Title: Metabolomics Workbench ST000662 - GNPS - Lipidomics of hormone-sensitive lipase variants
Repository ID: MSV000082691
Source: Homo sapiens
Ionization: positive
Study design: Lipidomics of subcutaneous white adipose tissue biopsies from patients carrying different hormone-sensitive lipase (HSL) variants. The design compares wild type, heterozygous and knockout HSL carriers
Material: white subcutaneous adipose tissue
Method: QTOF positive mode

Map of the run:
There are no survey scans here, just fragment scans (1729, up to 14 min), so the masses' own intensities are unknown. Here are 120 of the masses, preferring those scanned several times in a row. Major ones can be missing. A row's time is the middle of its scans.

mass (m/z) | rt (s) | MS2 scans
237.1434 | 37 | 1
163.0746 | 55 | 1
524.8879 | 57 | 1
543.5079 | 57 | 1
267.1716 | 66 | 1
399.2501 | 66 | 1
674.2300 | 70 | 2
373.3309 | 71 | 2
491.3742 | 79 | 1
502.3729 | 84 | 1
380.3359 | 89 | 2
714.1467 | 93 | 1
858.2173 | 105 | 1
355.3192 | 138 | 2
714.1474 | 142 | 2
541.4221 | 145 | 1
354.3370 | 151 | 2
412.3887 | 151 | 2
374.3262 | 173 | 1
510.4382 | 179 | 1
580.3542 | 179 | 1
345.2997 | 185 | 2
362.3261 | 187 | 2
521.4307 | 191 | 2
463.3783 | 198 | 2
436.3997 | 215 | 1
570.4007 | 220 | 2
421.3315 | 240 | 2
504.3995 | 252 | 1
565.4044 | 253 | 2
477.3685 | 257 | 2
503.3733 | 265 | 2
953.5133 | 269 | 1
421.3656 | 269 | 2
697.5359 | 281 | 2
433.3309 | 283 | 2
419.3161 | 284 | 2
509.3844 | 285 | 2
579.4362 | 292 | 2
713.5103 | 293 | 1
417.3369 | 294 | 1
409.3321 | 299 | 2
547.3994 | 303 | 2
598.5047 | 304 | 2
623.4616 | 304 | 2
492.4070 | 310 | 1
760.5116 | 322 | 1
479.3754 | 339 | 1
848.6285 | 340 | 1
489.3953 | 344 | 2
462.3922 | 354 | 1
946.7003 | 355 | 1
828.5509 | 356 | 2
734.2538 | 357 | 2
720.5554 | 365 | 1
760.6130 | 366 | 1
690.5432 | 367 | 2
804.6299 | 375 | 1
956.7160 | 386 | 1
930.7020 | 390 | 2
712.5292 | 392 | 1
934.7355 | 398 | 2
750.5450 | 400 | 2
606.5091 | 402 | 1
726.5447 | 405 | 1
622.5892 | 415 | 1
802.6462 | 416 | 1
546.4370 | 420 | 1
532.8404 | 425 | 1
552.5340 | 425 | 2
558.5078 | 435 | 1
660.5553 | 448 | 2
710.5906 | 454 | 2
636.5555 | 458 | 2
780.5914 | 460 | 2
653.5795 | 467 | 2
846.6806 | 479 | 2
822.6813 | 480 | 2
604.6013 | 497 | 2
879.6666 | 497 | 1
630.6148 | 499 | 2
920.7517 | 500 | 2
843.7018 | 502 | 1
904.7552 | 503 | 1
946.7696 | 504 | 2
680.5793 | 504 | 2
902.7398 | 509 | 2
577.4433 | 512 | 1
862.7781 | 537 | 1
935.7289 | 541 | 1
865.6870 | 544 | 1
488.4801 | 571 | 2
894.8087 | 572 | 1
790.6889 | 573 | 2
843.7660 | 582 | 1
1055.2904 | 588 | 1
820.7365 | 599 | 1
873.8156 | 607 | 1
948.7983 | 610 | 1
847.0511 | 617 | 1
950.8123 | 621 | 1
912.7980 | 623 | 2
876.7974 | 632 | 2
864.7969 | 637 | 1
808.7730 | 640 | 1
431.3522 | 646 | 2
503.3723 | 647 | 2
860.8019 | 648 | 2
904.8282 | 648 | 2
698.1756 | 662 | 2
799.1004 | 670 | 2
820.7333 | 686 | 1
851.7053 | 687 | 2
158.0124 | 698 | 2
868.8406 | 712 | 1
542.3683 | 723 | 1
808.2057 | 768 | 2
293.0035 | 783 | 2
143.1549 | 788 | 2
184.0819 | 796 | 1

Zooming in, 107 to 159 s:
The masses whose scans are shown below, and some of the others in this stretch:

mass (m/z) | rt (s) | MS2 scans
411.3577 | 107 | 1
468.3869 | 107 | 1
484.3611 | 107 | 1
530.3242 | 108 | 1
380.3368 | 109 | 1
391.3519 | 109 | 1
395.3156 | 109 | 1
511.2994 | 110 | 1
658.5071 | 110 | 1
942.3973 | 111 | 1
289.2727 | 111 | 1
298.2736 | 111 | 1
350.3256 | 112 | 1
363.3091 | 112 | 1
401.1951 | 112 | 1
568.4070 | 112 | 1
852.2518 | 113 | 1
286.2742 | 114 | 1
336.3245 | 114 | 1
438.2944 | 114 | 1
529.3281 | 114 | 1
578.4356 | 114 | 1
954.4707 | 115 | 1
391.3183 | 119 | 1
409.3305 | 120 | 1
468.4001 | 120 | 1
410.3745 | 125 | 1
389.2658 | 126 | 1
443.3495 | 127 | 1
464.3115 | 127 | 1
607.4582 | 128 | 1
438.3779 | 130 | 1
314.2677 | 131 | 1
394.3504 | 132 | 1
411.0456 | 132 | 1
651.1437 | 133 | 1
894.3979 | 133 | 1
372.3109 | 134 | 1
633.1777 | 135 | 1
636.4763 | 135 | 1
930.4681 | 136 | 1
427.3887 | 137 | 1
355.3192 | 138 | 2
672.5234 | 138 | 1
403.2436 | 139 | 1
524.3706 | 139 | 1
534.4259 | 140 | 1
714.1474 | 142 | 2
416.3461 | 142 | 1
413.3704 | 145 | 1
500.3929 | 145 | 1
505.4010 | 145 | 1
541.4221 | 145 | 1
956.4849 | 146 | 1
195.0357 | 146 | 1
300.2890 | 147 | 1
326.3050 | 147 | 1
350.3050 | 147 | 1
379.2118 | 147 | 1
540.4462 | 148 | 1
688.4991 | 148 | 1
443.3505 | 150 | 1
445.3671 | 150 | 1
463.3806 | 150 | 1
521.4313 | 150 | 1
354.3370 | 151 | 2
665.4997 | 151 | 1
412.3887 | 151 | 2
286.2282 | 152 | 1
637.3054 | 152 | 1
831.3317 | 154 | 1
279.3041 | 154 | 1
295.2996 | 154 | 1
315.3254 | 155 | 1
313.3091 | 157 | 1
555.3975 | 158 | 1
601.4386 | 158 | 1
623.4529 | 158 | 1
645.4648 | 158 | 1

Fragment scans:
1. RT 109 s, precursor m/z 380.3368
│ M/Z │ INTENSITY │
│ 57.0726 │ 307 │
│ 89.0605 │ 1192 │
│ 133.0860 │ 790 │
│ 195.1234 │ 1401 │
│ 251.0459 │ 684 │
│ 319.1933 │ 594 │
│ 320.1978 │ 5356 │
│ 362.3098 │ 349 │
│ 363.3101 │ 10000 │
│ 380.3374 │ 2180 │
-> [M+NH4]+ of C20H42O5; probably 3,6,9,12-Tetraoxatetracosan-1-ol, CCCCCCCCCCCCOCCOCCOCCOCCO or a near isomer. Class: Organooxygen compounds.
Annotated peaks:
- m/z 380.3374 C20H46NO5+ (precursor)
- m/z 363.3101 C20H43O5+
- m/z 195.1234 C8H19O5+

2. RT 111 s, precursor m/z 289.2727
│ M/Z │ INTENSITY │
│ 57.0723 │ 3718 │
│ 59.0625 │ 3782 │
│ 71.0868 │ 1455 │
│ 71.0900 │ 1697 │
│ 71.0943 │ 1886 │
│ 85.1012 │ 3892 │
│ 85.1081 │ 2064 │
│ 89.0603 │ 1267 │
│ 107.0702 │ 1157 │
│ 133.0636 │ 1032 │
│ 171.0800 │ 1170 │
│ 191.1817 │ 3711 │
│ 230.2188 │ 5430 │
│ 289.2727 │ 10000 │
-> By mass alone: 107.0702 C4H11O3+, 89.0603 C4H9O2+, 85.1012 C6H13+. Possible markers: 89.0603 (polyethylene glycol unit). No formula scored well. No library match.

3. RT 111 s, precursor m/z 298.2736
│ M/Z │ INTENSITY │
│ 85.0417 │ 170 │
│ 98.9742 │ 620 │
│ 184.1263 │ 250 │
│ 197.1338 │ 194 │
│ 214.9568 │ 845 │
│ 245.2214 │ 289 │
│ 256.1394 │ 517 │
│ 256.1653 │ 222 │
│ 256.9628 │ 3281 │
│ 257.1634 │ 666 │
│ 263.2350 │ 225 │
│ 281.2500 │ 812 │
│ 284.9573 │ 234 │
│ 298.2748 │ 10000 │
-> Best ion formula, uncertain: C18H36NO2+.

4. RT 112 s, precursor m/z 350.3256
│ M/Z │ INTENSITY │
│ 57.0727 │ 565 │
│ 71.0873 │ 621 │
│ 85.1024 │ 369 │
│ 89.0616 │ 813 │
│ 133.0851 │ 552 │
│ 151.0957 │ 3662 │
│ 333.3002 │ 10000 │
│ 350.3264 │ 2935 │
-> [M+NH4]+ of C19H40O4; a weak lead is 2-[2-(2-tridecoxyethoxy)ethoxy]ethanol, CCCCCCCCCCCCCOCCOCCOCCO or something close to it.
Ranked candidates for C19H40O4 [M+NH4]+:
- 2-[2-(2-tridecoxyethoxy)ethoxy]ethanol, CCCCCCCCCCCCCOCCOCCOCCO 0.35
- 2-[2-[2-(11-methyldodecoxy)ethoxy]ethoxy]ethanol, CC(C)CCCCCCCCCCOCCOCCOCCO 0.05
- not listed 0.60
Annotated peaks:
- m/z 350.3264 C19H44NO4+ (precursor)
- m/z 333.3002 C19H41O4+
- m/z 151.0957 C6H15O4+

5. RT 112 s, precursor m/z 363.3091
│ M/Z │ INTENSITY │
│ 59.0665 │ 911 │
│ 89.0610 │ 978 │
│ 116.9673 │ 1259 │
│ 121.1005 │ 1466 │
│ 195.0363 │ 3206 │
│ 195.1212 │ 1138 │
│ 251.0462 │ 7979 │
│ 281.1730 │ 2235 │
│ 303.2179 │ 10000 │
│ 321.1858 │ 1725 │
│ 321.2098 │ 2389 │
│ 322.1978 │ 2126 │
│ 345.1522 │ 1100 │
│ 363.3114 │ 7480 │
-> Appears at about the same time as scan 1, and the two masses fit one molecule, C20H42O5, as [M+NH4]+ there and [M+H]+ here. That would make the ion C20H43O5+.

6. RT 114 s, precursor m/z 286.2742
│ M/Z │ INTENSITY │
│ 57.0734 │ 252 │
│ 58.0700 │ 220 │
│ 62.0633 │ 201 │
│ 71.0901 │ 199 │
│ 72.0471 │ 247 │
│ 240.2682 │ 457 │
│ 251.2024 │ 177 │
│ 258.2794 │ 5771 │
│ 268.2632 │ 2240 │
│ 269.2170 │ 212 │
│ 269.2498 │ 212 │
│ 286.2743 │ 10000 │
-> Likely formula C17H35NO2 ([M+H]+, ion C17H36NO2+).
Annotated peaks:
- m/z 286.2743 C17H36NO2+ (precursor)
- m/z 268.2632 C17H34NO+
- m/z 258.2794 C16H36NO+
- m/z 240.2682 C16H34N+

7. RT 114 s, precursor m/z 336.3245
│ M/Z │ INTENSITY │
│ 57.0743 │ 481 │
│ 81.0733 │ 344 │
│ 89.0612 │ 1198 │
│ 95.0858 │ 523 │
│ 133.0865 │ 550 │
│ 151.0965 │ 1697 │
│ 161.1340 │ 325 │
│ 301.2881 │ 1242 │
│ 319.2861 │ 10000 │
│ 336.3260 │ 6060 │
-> Best ion formula, uncertain: C22H42NO+.

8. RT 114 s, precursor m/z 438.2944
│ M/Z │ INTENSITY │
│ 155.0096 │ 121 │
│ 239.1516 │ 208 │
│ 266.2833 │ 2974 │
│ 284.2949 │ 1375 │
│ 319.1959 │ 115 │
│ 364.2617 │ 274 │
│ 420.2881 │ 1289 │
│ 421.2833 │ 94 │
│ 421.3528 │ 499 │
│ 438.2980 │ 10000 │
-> [M+H]+ of C21H44NO6P. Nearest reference: LPE O-16:1; the fit is partial. Double-bond position and branching are not determined. (ether lysophosphatidylethanolamine).
Annotated peaks:
- m/z 438.2980 C21H45NO6P+ (precursor)
- m/z 420.2881 C21H43NO5P+
- m/z 364.2617 C18H39NO4P+
- m/z 284.2949 C18H38NO+
- m/z 266.2833 C18H36N+
- m/z 155.0096 C3H8O5P+

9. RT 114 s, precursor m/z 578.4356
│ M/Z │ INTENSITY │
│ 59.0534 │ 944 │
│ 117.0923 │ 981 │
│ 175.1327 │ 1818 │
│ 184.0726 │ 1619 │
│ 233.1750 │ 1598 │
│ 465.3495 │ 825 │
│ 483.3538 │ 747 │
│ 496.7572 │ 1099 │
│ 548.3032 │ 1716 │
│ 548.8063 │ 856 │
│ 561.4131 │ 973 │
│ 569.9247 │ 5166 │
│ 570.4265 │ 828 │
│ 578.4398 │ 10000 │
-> Precursor loses NH3 to 561.4131. By mass alone: 117.0923 C6H13O2+. No formula scored well. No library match.

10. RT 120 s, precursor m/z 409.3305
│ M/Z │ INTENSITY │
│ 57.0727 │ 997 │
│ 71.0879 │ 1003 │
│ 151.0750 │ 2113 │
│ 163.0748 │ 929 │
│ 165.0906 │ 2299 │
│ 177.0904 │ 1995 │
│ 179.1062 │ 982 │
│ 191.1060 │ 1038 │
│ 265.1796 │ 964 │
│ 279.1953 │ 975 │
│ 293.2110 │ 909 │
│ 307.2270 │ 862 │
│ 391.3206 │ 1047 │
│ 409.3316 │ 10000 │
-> Precursor ion composition C25H45O4+; no structure assigned.
Annotated peaks:
- m/z 409.3316 C25H45O4+ (precursor)
- m/z 391.3206 C25H43O3+
- m/z 307.2270 C19H31O3+
- m/z 293.2110 C18H29O3+
- m/z 279.1953 C17H27O3+
- m/z 265.1796 C16H25O3+
- m/z 191.1060 C12H15O2+
- m/z 179.1062 C11H15O2+
- m/z 177.0904 C11H13O2+
- m/z 165.0906 C10H13O2+
- m/z 163.0748 C10H11O2+
- m/z 151.0750 C9H11O2+

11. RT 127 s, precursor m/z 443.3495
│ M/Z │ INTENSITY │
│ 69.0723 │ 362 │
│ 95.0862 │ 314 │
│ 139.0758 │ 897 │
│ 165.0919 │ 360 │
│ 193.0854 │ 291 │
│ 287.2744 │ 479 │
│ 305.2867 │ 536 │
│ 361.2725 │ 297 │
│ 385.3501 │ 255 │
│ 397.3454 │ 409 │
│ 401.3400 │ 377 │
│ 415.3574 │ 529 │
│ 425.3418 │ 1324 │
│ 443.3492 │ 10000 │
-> Best ion formula, uncertain: C29H47O3+. A better scan would help confirm this.
Ranked candidates for C29H46O3 [M+H]+:
- CC(C)=CCCC(C)=CCCC(C)=CCCC(C)(O)CCc1c(C)c(O)c(C)c(C)c1O 0.22
- 4beta-methylzymosterol-4alpha-carboxylate, CC(C)=CCCC(C)C1CCC2C3=C(CCC21C)C1(C)CCC(O)C(C)(C(=O)O)C1CC3 0.06
- CC(C)=CCCC(C)=CCCC(C)=CCCC(C)(O)CCc1c(C)c(C)c(O)c(O)c1C 0.04
- CC(C)=CCCC(C)=CCCC(C)=CCCC(C)(O)CCc1c(C)c(C)c(C)c(O)c1O 0.03
- not listed 0.65
Annotated peaks:
- m/z 443.3492 C29H47O3+ (precursor)
- m/z 425.3418 C29H45O2+
- m/z 415.3574 C28H47O2+
- m/z 401.3400 C27H45O2+
- m/z 397.3454 C28H45O+
- m/z 361.2725 C23H37O3+
- m/z 287.2744 C21H35+
- m/z 193.0854 C11H13O3+
- m/z 165.0919 C10H13O2+
- m/z 139.0758 C8H11O2+
- m/z 95.0862 C7H11+

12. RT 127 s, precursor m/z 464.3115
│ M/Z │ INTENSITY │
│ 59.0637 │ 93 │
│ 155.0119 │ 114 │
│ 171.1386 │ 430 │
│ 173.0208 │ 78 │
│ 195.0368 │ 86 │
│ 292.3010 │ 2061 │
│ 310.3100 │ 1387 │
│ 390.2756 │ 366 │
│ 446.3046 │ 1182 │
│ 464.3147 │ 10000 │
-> Lipid LPE O-18:2 (C23H46NO6P, [M+H]+); chains and positions are not fixed.
Annotated peaks:
- m/z 464.3147 C23H47NO6P+ (precursor)
- m/z 446.3046 C23H45NO5P+
- m/z 390.2756 C20H41NO4P+
- m/z 310.3100 C20H40NO+
- m/z 292.3010 C20H38N+
- m/z 171.1386 C10H19O2+

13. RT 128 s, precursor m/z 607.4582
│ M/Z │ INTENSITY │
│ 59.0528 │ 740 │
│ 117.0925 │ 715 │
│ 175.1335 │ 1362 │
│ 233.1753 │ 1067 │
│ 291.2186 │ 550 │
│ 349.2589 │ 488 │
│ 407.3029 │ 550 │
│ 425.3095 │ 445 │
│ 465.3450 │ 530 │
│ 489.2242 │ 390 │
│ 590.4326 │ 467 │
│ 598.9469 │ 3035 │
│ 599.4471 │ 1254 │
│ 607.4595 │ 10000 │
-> Precursor loses NH3 to 590.4326. No formula scored well. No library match.

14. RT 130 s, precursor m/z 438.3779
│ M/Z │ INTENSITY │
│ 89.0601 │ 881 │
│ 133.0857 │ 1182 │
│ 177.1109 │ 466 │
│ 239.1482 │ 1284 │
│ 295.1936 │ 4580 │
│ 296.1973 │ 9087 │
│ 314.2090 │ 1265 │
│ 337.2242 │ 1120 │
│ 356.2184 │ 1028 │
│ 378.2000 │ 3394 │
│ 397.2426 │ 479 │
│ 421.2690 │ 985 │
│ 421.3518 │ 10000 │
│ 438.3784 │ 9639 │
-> Likely formula C23H48O6 ([M+NH4]+, ion C23H52NO6+).

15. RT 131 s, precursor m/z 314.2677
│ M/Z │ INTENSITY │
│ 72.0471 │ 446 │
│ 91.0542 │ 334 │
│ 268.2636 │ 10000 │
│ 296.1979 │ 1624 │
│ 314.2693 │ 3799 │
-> Likely formula C18H35NO3 ([M+H]+, ion C18H36NO3+).
Annotated peaks:
- m/z 314.2693 C18H36NO3+ (precursor)
- m/z 268.2636 C17H34NO+

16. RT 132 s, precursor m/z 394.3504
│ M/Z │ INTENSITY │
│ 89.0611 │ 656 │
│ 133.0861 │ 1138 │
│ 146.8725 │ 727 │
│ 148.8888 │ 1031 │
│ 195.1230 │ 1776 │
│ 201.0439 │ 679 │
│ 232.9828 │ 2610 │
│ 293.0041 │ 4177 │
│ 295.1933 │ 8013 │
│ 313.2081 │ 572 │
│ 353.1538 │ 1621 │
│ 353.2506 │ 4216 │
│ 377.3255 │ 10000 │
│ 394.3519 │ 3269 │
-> Best ion formula, uncertain: C21H48NO5+. A better scan would help confirm this. Much of the strong signal is not assigned to this ion.

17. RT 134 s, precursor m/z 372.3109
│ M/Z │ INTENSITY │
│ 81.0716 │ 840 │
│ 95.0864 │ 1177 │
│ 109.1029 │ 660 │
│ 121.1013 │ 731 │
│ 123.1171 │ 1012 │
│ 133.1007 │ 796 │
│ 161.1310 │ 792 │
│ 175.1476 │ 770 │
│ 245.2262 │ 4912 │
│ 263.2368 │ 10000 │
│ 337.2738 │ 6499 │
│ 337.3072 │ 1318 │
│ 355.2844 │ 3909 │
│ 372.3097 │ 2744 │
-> Lipid MG 18:2 (C21H38O4, [M+NH4]+); chains and positions are not fixed.
Annotated peaks:
- m/z 372.3097 C21H42NO4+ (precursor)
- m/z 355.2844 C21H39O4+
- m/z 337.2738 C21H37O3+
- m/z 263.2368 C18H31O+
- m/z 245.2262 C18H29+
- m/z 175.1476 C13H19+
- m/z 133.1007 C10H13+
- m/z 123.1171 C9H15+
- m/z 121.1013 C9H13+
- m/z 95.0864 C7H11+

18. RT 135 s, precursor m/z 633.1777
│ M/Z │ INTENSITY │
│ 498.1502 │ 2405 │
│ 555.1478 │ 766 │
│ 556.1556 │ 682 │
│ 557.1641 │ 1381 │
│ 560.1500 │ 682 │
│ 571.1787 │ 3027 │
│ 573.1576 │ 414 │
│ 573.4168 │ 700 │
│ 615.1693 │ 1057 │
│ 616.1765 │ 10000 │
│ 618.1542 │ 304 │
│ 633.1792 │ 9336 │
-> Precursor loses H2O to 615.1693. Candidate ion formulas, none certain: C28H34NaO15+ 0.79; C37H29O10+ 0.19. If right, neutral C28H34O15, [M+Na]+. Under C28H34NaO15+: assigned product ions: 615.1693 C28H32NaO14+, 571.1787 C27H32NaO12+. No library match.

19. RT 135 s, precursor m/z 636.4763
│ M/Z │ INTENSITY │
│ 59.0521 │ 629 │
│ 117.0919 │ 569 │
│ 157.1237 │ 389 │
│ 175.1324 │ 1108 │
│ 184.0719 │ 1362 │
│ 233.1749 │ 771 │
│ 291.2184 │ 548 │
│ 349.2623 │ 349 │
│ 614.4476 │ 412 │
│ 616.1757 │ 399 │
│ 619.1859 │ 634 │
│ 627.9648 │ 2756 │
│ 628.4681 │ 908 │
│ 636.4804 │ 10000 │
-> By mass alone: 117.0919 C6H13O2+. No formula scored well. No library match.

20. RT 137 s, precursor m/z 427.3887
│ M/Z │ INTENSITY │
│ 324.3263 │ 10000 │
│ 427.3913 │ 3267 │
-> Likely formula C25H50N2O3 ([M+H]+, ion C25H51N2O3+).
Ranked candidates for C25H50N2O3 [M+H]+:
- carboxymethyl-dimethyl-[3-(octadecanoylamino)propyl]azanium, CCCCCCCCCCCCCCCCCC(=O)NCCC[N+](C)(C)CC(=O)[O-] 0.40
- CC(C)CCCCCCCCCCCCCCC(=O)NCCC[N+](C)(C)CC(=O)[O-] 0.10
- CC(C)CCCCCCCCCCCCCCC(=O)NCCC[N+]1([O-])CCOCC1 0.04
- not listed 0.46
Annotated peaks:
- m/z 427.3913 C25H51N2O3+ (precursor)
- m/z 324.3263 C21H42NO+

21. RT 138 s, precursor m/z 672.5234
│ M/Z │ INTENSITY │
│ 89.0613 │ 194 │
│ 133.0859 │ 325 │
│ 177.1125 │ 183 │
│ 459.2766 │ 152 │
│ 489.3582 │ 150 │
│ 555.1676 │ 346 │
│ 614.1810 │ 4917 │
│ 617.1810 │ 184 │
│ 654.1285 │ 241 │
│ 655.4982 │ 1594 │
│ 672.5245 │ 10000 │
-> Likely formula C34H70O11 ([M+NH4]+, ion C34H74NO11+).

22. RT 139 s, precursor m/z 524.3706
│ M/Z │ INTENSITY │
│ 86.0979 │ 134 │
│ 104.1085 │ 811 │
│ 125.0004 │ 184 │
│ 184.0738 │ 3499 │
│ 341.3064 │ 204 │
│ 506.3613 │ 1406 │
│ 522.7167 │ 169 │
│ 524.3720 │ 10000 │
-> Fragments are those of a lysophosphatidylcholine. Mass fits LPC 18:0, C26H54NO7P, as [M+H]+. Branching and the place of the chain on the backbone are not determined.
Annotated peaks:
- m/z 524.3720 C26H55NO7P+ (precursor)
- m/z 506.3613 C26H53NO6P+
- m/z 341.3064 C21H41O3+
- m/z 184.0738 C5H15NO4P+
- m/z 125.0004 C2H6O4P+

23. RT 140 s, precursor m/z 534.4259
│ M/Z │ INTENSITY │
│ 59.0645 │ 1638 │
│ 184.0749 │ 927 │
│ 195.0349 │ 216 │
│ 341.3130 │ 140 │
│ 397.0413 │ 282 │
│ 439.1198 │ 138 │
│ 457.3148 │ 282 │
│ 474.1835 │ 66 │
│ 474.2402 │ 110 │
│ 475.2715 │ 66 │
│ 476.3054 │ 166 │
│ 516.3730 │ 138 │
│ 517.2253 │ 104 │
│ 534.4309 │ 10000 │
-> Best ion formula, uncertain: C29H61NO5P+.

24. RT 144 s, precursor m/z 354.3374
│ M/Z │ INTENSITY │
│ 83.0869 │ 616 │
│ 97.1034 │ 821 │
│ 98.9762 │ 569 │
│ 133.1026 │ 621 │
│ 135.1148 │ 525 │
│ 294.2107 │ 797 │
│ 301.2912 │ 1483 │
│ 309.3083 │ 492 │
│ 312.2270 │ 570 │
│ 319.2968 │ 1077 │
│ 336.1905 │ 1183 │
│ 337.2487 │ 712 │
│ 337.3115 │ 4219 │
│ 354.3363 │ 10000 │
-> Best ion formula, uncertain: C22H44NO2+.

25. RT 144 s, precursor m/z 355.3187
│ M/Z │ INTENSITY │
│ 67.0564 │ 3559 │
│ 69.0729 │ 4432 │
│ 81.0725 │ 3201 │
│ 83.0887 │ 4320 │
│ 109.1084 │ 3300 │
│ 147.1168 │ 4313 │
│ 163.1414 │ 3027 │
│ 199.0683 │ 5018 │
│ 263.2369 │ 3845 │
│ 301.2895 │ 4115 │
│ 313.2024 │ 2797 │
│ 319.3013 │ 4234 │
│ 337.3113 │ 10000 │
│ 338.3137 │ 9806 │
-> Best ion formula, uncertain: C22H43O3+.

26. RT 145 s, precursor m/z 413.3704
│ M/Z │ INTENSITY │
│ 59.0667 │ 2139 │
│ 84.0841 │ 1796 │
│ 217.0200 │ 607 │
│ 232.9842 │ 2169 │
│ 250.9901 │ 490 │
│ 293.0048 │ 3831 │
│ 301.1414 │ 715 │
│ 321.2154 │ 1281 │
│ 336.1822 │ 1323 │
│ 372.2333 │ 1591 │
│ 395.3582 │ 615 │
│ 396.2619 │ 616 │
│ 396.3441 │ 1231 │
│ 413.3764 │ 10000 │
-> Precursor loses NH3 to 396.3441. No formula scored well. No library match.

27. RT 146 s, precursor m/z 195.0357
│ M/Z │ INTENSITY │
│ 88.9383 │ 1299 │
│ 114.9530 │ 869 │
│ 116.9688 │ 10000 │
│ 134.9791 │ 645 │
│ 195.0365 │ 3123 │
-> Reads as inorganic or metal-containing ion.

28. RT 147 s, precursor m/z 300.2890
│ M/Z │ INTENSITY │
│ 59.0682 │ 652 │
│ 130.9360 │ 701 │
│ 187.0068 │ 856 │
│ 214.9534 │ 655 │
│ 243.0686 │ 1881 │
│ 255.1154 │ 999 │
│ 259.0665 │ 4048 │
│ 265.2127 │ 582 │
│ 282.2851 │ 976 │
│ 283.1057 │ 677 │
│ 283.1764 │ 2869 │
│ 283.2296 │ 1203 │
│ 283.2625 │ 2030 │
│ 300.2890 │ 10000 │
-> The ion is C18H38NO2+.

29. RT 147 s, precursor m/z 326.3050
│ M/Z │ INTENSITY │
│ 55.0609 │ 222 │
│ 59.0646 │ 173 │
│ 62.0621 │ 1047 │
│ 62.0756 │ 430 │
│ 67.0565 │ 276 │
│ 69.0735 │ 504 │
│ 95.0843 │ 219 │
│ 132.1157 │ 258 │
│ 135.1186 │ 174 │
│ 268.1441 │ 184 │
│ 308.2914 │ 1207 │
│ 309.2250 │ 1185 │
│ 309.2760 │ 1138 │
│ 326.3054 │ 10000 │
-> Best ion formula, uncertain: C20H40NO2+. A better scan would help confirm this.

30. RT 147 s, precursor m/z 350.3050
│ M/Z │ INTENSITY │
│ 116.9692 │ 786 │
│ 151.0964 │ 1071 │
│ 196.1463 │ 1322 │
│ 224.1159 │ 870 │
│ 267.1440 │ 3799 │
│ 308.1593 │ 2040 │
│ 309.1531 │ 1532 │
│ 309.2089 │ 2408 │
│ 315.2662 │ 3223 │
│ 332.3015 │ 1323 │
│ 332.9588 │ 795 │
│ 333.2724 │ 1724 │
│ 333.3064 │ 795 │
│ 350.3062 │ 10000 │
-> The ion is C22H40NO2+.

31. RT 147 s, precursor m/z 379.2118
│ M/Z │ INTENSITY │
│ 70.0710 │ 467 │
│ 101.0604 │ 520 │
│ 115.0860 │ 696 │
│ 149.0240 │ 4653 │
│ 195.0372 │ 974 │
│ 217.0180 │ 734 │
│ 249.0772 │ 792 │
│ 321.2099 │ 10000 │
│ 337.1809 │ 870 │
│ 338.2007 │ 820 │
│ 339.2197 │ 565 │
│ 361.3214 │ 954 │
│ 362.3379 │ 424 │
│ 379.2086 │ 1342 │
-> By mass alone: 115.0860 C5H11N2O+, 101.0604 C5H9O2+. No formula scored well. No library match.

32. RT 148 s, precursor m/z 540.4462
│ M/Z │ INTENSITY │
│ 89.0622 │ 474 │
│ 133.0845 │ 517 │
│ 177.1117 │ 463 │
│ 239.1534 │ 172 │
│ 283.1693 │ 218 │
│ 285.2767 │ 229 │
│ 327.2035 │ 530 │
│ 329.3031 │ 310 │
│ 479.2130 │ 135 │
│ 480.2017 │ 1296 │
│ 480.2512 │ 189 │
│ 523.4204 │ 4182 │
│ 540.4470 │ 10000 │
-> Best ion formula, uncertain: C28H62NO8+. The call may need more than this one scan.
Ranked candidates for C28H58O8 [M+NH4]+:
- CCCCCCCCCCCCCCOCCOCCOCCOCCOCCOCCOCCO 0.28
- not listed 0.72
Annotated peaks:
- m/z 540.4470 C28H62NO8+ (precursor)
- m/z 523.4204 C28H59O8+
- m/z 327.2035 C14H31O8+

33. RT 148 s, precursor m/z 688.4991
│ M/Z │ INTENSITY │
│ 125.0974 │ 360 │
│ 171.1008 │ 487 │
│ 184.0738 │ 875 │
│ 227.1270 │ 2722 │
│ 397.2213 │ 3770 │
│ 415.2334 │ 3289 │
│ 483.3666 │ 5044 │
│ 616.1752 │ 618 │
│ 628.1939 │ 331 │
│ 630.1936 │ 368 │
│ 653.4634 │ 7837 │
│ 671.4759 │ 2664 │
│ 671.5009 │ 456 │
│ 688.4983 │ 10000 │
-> Best ion formula, uncertain: C37H70NO10+.
Annotated peaks:
- m/z 688.4983 C37H70NO10+ (precursor)
- m/z 671.4759 C37H67O10+
- m/z 653.4634 C37H65O9+
- m/z 483.3666 C28H51O6+
- m/z 415.2334 C21H35O8+
- m/z 227.1270 C12H19O4+
- m/z 171.1008 C9H15O3+
- m/z 125.0974 C8H13O+

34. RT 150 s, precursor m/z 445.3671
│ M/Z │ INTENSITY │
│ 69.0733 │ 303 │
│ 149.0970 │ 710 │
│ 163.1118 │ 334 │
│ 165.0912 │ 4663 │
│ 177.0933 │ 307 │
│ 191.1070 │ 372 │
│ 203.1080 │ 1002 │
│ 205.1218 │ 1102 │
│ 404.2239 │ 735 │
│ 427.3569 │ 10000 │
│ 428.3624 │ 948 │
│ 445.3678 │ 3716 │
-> The ion is C29H49O3+. Class: Prenol lipids.
Annotated peaks:
- m/z 445.3678 C29H49O3+ (precursor)
- m/z 427.3569 C29H47O2+
- m/z 205.1218 C13H17O2+
- m/z 203.1080 C13H15O2+
- m/z 165.0912 C10H13O2+
- m/z 149.0970 C10H13O+

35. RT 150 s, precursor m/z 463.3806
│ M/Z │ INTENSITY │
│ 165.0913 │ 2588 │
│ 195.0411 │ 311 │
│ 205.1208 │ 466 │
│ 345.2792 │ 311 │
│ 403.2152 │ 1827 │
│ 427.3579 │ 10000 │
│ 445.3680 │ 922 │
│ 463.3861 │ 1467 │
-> Likely formula C29H50O4 ([M+H]+, ion C29H51O4+). Class: Prenol lipids.
Ranked candidates for C29H50O4 [M+H]+:
- Cc1c(C)c2c(c(C)c1O)CCC(C)(CCCC(C)CCCC(C)(O)CCCC(C)(C)O)O2 0.46
- CC1=C(C)C(=O)C(CCC(C)(O)CCCC(C)CCCC(C)CCCC(C)CO)=C(C)C1=O 0.09
- Cc1c(C)c2c(c(C)c1O)CCC(C)(CCCC(C)CC(O)CC(C)CCCC(C)(C)O)O2 0.05
- CC1=C(C)C(=O)C(CCC(C)(O)CCCC(C)CCCC(C)CCCC(C)(C)O)=C(C)C1=O 0.05
- Cc1c(C)c2c(c(C)c1O)CC(O)C(C)(CCCC(C)CCCC(C)CCCC(C)CO)O2 (in silico) 0.03
- not listed 0.32
Annotated peaks:
- m/z 445.3680 C29H49O3+
- m/z 427.3579 C29H47O2+
- m/z 165.0913 C10H13O2+

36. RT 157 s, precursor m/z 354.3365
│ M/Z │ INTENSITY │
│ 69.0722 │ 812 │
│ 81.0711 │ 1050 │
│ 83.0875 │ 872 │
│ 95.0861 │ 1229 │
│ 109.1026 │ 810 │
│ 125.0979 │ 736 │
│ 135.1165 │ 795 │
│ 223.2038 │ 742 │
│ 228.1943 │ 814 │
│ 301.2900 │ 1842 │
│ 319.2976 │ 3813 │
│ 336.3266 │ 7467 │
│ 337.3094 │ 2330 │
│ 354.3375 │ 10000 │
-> The ion is C22H44NO2+.
Annotated peaks:
- m/z 354.3375 C22H44NO2+ (precursor)
- m/z 337.3094 C22H41O2+
- m/z 336.3266 C22H42NO+
- m/z 301.2900 C22H37+
- m/z 135.1165 C10H15+
- m/z 95.0861 C7H11+
- m/z 81.0711 C6H9+

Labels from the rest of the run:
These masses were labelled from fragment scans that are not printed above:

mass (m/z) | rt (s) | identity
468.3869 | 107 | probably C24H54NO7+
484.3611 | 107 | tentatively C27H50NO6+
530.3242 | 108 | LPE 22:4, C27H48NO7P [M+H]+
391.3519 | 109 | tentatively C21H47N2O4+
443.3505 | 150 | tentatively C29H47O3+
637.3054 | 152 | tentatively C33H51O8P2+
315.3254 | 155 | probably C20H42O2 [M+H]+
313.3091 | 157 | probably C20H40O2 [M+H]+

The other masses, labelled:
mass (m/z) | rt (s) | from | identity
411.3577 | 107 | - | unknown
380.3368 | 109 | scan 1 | likely 3,6,9,12-Tetraoxatetracosan-1-ol or an isomer, C20H42O5 [M+NH4]+, usually a lab contaminant
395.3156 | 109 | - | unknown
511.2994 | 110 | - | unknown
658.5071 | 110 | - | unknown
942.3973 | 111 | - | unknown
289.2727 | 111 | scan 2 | unknown
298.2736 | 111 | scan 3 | tentatively C18H36NO2+
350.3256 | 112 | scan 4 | tentatively 2-[2-(2-tridecoxyethoxy)ethoxy]ethanol or an isomer, C19H40O4 [M+NH4]+, usually a lab contaminant
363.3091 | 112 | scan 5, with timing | probably [M+H]+ of the molecule that gives 380.3368 (likely 3,6,9,12-Tetraoxatetracosan-1-ol or an isomer), usually a lab contaminant
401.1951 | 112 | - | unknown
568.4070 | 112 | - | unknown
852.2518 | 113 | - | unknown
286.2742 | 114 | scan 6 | probably C17H35NO2 [M+H]+
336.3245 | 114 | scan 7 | tentatively C22H42NO+
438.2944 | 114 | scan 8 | tentatively LPE O-16:1 or an isomer, C21H44NO6P [M+H]+
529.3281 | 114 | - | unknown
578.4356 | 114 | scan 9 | unknown
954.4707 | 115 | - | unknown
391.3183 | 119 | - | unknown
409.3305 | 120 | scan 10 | C25H45O4+
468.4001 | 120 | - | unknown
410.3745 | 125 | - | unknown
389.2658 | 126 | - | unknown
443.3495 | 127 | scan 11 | tentatively C29H47O3+
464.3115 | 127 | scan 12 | LPE O-18:2, C23H46NO6P [M+H]+
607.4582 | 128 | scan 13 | unknown
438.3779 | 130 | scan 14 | probably C23H48O6 [M+NH4]+, in a PEG-type series, so probably a contaminant
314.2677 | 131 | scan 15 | probably C18H35NO3 [M+H]+
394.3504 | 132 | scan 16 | tentatively C21H48NO5+ (the spectrum may be mixed), in a PEG-type series, so probably a contaminant
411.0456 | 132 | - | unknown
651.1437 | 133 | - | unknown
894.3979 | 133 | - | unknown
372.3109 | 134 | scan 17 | MG 18:2, C21H38O4 [M+NH4]+
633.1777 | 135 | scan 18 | unknown
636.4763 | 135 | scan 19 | unknown
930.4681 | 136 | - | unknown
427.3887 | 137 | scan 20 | probably C25H50N2O3 [M+H]+
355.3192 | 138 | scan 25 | tentatively C22H43O3+
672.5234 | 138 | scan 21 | probably C34H70O11 [M+NH4]+
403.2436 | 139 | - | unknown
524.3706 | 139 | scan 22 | LPC 18:0, C26H54NO7P [M+H]+
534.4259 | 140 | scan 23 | tentatively C29H61NO5P+
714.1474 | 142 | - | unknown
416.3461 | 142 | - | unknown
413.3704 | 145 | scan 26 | unknown
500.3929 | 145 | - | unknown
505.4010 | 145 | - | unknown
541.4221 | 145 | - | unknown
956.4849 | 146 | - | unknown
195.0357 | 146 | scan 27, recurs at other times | probably an inorganic or metal-containing ion (perhaps background, or a peak's tail)
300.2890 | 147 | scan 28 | probably C18H38NO2+
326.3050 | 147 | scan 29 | tentatively C20H40NO2+
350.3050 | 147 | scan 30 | probably C22H40NO2+
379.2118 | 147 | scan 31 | unknown
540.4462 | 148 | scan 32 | tentatively C28H62NO8+
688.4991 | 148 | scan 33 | tentatively C37H70NO10+
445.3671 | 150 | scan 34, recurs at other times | C29H49O3+ (perhaps background, or a peak's tail)
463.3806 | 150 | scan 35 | probably C29H50O4 [M+H]+
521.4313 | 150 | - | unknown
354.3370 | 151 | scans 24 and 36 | tentatively C22H44NO2+
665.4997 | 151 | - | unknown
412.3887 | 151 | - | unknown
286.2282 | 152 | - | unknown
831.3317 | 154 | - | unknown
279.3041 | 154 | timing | probably [M+H-2H2O]+ of the molecule that gives 315.3254 (C20H42O2)
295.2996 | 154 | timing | probably [M+H-H2O]+ of the molecule that gives 313.3091 (C20H40O2)
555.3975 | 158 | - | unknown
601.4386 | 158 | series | likely an ethoxylated polymer, one of a series with steps of C2H4O
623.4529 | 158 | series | likely an ethoxylated polymer, one of a series with steps of C2H4O
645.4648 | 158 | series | likely an ethoxylated polymer, one of a series with steps of C2H4O

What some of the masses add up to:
- At 109 s, 2 masses probably come from one molecule, likely 3,6,9,12-Tetraoxatetracosan-1-ol or an isomer (C20H42O5), usually a lab contaminant: 380.3368 [M+NH4]+ and 363.3091 [M+H]+.
- At 155 s, 2 masses probably come from one molecule, C20H42O2: 315.3254 [M+H]+ and 279.3041 [M+H-2H2O]+.
- At 157 s, 2 masses probably come from one molecule, C20H40O2: 313.3091 [M+H]+ and 295.2996 [M+H-H2O]+.